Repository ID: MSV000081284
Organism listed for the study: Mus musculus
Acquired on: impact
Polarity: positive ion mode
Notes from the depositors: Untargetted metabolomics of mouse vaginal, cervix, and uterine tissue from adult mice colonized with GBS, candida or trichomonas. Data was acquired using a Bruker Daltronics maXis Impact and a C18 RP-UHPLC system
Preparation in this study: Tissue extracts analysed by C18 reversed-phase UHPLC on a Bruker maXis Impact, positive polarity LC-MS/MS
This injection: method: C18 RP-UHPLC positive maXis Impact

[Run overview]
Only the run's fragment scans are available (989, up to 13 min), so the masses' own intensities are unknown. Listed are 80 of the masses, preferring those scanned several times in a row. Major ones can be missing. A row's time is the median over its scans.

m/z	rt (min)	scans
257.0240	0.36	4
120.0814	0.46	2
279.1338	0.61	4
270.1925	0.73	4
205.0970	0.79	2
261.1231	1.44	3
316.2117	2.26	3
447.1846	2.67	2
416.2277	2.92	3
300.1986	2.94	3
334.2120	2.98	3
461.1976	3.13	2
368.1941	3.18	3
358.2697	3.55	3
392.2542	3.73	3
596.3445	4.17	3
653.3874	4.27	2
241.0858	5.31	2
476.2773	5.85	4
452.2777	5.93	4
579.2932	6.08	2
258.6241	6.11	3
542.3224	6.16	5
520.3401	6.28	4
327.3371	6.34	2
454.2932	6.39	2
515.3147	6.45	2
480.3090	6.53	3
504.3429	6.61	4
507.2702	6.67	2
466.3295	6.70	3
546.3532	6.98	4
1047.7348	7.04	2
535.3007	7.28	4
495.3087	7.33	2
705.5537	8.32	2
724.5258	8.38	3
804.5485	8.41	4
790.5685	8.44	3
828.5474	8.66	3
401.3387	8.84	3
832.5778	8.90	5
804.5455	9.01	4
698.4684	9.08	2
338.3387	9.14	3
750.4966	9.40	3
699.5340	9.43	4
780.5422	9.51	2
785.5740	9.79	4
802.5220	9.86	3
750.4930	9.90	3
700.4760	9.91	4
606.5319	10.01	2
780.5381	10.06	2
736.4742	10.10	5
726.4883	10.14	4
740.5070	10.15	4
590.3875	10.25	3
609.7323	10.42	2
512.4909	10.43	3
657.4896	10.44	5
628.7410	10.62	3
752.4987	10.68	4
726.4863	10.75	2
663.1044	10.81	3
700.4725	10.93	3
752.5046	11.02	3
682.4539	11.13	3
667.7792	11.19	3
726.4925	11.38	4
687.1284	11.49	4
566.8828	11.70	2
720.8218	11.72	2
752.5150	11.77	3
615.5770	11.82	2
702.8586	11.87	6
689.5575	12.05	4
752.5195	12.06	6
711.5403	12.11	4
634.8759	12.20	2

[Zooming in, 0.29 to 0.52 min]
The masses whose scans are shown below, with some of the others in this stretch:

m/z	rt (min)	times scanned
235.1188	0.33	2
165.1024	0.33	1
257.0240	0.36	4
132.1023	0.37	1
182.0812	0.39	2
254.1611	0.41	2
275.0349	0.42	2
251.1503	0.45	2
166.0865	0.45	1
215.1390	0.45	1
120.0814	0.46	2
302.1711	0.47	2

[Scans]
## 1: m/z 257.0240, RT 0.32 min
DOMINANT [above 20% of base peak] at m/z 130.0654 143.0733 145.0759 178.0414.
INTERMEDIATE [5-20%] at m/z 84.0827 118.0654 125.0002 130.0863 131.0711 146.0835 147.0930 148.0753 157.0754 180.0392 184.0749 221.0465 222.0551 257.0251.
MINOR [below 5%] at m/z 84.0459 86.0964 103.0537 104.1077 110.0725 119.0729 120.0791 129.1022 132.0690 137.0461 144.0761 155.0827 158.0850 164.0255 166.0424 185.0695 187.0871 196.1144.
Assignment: Low-mass fragments fit 118.0654 C8H8N+. Formula candidates: C11H11Cl2N2O+ 0.45; C10H11ClN2O2P+ 0.22.

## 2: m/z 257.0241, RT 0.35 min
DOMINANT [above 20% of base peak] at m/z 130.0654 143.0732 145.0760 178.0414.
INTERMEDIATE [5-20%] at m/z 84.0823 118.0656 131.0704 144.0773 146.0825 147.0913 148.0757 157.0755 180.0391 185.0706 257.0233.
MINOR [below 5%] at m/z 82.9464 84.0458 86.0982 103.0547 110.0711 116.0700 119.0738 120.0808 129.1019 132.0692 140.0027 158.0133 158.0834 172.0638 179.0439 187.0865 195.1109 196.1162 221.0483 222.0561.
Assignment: Best ion formula, uncertain: C11H11Cl2N2O+. Estimated probability 0.84.
Peaks: 257.0233 precursor | 221.0483 C11H10ClN2O+ | 148.0757 C9H10NO+ | 147.0913 C9H11N2+ | 145.0760 C9H9N2+ | 143.0732 C10H9N+• | 130.0654 C9H8N+ | 118.0656 C8H8N+ | 103.0547 C8H7+

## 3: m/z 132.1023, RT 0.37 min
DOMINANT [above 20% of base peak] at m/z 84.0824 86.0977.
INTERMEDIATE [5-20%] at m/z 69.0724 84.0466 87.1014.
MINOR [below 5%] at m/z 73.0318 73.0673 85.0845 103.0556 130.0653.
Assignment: [M+H]+ of C6H13NO2; a weak lead is Leucine, CC(C)CC(N)C(=O)O or something close to it. Estimated probability 0.55. Likely class: Carboxylic acids and derivatives. This scan alone may not settle the call.
Peaks: 86.0977 C5H12N+

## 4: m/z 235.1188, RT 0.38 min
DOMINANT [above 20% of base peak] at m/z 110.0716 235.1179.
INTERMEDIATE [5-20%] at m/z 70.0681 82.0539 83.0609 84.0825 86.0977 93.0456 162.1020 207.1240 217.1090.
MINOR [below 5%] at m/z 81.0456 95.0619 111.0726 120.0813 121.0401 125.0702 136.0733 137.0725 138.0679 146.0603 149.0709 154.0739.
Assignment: [M+H]+ of C11H14N4O2. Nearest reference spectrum Cyclo(his-pro), C1CCC2C(=O)NC(Cc3cnc[nH]3)C(=O)N12; the fit is partial, so an isomer is as likely. (Organic acids and derivatives > Carboxylic acids and derivatives).
Peaks: 235.1179 precursor | 217.1090 C11H13N4O+ | 207.1240 C10H15N4O+ | 149.0709 C8H9N2O+ | 121.0401 C6H5N2O+ | 110.0716 C5H8N3+ | 93.0456 C5H5N2+ | 83.0609 C4H7N2+ | 81.0456 C4H5N2+

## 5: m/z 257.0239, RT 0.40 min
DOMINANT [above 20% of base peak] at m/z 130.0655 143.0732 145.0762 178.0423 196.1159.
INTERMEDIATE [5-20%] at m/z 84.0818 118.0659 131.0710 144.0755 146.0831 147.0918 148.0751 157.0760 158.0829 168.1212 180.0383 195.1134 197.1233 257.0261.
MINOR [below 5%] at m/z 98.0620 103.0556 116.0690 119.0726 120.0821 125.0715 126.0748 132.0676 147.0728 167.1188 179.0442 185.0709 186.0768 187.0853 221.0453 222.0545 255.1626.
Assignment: Best ion formula, uncertain: C11H11Cl2N2O+. Estimated probability 0.84.
Peaks: 257.0261 precursor | 178.0423 C10H9ClN+ | 157.0760 C10H9N2+ | 147.0918 C9H11N2+ | 145.0762 C9H9N2+ | 143.0732 C10H9N+• | 130.0655 C9H8N+ | 118.0659 C8H8N+ | 103.0556 C8H7+ | 84.0818 C5H10N+

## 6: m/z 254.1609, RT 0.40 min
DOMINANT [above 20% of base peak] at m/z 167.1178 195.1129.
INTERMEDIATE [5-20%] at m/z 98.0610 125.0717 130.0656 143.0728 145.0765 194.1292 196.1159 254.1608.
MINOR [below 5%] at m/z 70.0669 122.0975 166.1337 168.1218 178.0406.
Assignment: [M+H]+ of C11H19N5O2; a weak lead is Verpacamide A, NC(N)=NCCCC1NC(=O)C2CCCN2C1=O or something close to it. Estimated probability 0.57. Likely class: Carboxylic acids and derivatives.
Peaks: 254.1608 precursor | 195.1129 C10H15N2O2+ | 194.1292 C10H16N3O+ | 167.1178 C9H15N2O+ | 145.0765 C9H9N2+ | 130.0656 C9H8N+ | 125.0717 C6H9N2O+ | 98.0610 C5H8NO+

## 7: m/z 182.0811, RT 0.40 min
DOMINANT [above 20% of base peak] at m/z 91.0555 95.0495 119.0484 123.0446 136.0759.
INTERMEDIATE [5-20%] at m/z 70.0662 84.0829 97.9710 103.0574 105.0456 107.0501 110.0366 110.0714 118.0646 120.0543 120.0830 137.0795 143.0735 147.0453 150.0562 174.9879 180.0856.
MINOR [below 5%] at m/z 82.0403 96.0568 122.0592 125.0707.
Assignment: Likely Tyrosine, NC(Cc1ccc(O)cc1)C(=O)O (C9H11NO3, [M+H]+). Estimated probability 0.85. Likely class: Carboxylic acids and derivatives. This scan alone may not settle the call.
Candidates for C9H11NO3 [M+H]+, with the chance of each: Tyrosine, NC(Cc1ccc(O)cc1)C(=O)O 0.85 | something else 0.15
Peaks: 150.0562 C8H8NO2+ | 147.0453 C9H7O2+ | 136.0759 C8H10NO+ tyrosine immonium | 123.0446 C7H7O2+ | 118.0646 C8H8N+ | 107.0501 C7H7O+ hydroxybenzyl | 95.0495 C6H7O+ | 91.0555 C7H7+ benzyl/tropylium | 70.0662 C4H8N+

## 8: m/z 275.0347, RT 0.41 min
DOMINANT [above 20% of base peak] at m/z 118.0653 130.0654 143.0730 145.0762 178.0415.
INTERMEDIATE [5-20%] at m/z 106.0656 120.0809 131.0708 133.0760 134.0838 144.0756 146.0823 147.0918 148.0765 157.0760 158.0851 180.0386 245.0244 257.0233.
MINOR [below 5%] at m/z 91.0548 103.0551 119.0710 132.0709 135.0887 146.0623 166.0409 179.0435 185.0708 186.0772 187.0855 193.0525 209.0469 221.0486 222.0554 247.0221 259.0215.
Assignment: Ion formula C11H13Cl2N2O2+; adduct and structure open. Estimated probability 0.93.
Peaks: 245.0244 C10H11Cl2N2O+ | 221.0486 C11H10ClN2O+ | 178.0415 C10H9ClN+ | 157.0760 C10H9N2+ | 148.0765 C9H10NO+ | 147.0918 C9H11N2+ | 145.0762 C9H9N2+ | 143.0730 C10H9N+• | 134.0838 C8H10N2+• | 133.0760 C8H9N2+ | 130.0654 C9H8N+ | 120.0809 C8H10N+ | 118.0653 C8H8N+ | 106.0656 C7H8N+ | 103.0551 C8H7+

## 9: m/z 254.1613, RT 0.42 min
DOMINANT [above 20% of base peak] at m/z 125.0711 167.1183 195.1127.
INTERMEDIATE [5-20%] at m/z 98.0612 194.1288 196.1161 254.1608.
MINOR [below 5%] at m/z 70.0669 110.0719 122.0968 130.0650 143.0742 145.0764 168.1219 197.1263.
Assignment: [M+H]+ of C11H19N5O2; a weak lead is Verpacamide A, NC(N)=NCCCC1NC(=O)C2CCCN2C1=O or something close to it. Estimated probability 0.68. Likely class: Carboxylic acids and derivatives.
Peaks: 254.1608 precursor | 195.1127 C10H15N2O2+ | 194.1288 C10H16N3O+ | 167.1183 C9H15N2O+ | 145.0764 C9H9N2+ | 130.0650 C9H8N+ | 125.0711 C6H9N2O+ | 98.0612 C5H8NO+

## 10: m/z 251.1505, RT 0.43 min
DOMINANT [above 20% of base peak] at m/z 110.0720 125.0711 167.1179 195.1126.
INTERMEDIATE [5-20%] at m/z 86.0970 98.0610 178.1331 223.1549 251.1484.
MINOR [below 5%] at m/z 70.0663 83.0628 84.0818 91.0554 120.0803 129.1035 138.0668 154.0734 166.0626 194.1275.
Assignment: Likely formula C12H18N4O2 ([M+H]+, ion C12H19N4O2+). Estimated probability 0.85. Likely class: Carboxylic acids and derivatives.
Candidates for C12H18N4O2 [M+H]+, with the chance of each: Cyclo(histidyl-leucyl), CC(C)CC1NC(=O)C(Cc2cnc[nH]2)NC1=O 0.37 | something else 0.63
Peaks: 251.1484 precursor | 195.1126 C10H15N2O2+ | 167.1179 C9H15N2O+ | 125.0711 C6H9N2O+ | 110.0720 C5H8N3+ | 98.0610 C5H8NO+ | 86.0970 C5H12N+

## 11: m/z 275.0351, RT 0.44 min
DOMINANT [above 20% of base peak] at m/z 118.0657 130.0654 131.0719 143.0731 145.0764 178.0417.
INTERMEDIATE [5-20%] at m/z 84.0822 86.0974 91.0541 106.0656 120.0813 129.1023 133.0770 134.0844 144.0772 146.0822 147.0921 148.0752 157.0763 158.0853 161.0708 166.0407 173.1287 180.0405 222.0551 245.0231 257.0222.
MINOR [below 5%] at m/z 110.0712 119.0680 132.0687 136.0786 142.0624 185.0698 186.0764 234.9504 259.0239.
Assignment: Ion formula C11H13Cl2N2O2+; adduct and structure open. Estimated probability 0.93.
Peaks: 178.0417 C10H9ClN+ | 161.0708 C9H9N2O+ | 157.0763 C10H9N2+ | 148.0752 C9H10NO+ | 147.0921 C9H11N2+ | 145.0764 C9H9N2+ | 143.0731 C10H9N+• | 134.0844 C8H10N2+• | 133.0770 C8H9N2+ | 130.0654 C9H8N+ | 120.0813 C8H10N+ | 118.0657 C8H8N+ | 106.0656 C7H8N+ | 91.0541 C7H7+ | 86.0974 C5H12N+

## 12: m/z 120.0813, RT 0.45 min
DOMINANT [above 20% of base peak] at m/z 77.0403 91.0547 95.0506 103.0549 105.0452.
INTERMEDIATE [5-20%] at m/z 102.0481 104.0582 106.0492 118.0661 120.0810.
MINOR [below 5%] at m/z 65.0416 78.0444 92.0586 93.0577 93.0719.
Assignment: Ion formula C8H10N+; adduct and structure open. Possibly formed in the source.

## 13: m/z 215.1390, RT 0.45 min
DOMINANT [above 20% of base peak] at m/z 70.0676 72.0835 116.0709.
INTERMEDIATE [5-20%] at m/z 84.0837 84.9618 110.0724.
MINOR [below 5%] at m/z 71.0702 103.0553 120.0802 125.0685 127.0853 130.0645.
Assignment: Best ion formula, uncertain: C10H19N2O3+. This spectrum alone may not be enough to confirm it. Estimated probability 0.81.
Peaks: 116.0709 C5H10NO2+

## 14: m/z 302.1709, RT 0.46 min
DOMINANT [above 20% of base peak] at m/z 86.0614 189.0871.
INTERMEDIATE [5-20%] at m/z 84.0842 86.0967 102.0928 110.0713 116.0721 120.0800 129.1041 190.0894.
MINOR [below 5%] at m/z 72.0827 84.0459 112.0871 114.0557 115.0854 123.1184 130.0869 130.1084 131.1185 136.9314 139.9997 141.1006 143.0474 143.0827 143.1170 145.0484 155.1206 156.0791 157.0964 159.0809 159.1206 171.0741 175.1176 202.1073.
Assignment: Best ion formula, uncertain: C13H24N3O5+. This spectrum alone may not be enough to confirm it. Estimated probability 0.73.
Candidates for C13H23N3O5 [M+H]+, with the chance of each: Pro-Val-Ser, CC(C)C(NC(=O)C1CCCN1)C(=O)NC(CO)C(=O)O 0.28 | something else 0.72
Peaks: 202.1073 C9H16NO4+ | 189.0871 C7H13N2O4+ | 114.0557 C5H8NO2+ | 110.0713 C5H8N3+ | 86.0967 C5H12N+ | 86.0614 C4H8NO+

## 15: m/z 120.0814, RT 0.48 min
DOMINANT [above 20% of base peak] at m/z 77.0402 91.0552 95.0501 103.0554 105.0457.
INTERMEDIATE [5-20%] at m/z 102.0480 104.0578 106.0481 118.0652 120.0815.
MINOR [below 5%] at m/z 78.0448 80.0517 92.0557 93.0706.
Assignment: Ion formula C8H10N+; adduct and structure open. Possibly formed in the source.

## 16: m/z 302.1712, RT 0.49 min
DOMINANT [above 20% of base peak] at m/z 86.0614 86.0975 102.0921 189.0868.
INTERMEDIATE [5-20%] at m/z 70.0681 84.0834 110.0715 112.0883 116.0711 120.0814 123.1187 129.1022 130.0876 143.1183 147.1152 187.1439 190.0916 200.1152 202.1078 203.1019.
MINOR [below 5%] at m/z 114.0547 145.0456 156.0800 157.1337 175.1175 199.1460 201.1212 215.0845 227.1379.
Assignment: Low-mass fragments fit 143.1183 C7H15N2O+, 120.0814 C8H10N+, 116.0711 C5H10NO2+, 110.0715 C5H8N3+, 102.0921 C5H12NO+.

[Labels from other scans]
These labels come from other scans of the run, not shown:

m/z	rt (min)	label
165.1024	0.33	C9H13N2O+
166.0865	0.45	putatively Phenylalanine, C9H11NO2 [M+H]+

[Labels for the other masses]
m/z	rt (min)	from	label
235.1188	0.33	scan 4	tentatively Cyclo(his-pro) or an isomer, C11H14N4O2 [M+H]+
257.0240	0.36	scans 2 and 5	tentatively C11H11Cl2N2O+
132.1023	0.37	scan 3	tentatively Leucine or an isomer, C6H13NO2 [M+H]+
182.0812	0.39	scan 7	likely Tyrosine, C9H11NO3 [M+H]+
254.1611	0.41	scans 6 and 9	tentatively Verpacamide A or an isomer, C11H19N5O2 [M+H]+
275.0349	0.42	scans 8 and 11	C11H13Cl2N2O2+
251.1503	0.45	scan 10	probably C12H18N4O2 [M+H]+
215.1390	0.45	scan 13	tentatively C10H19N2O3+
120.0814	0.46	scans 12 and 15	probably C8H10N+
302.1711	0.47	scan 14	tentatively C13H24N3O5+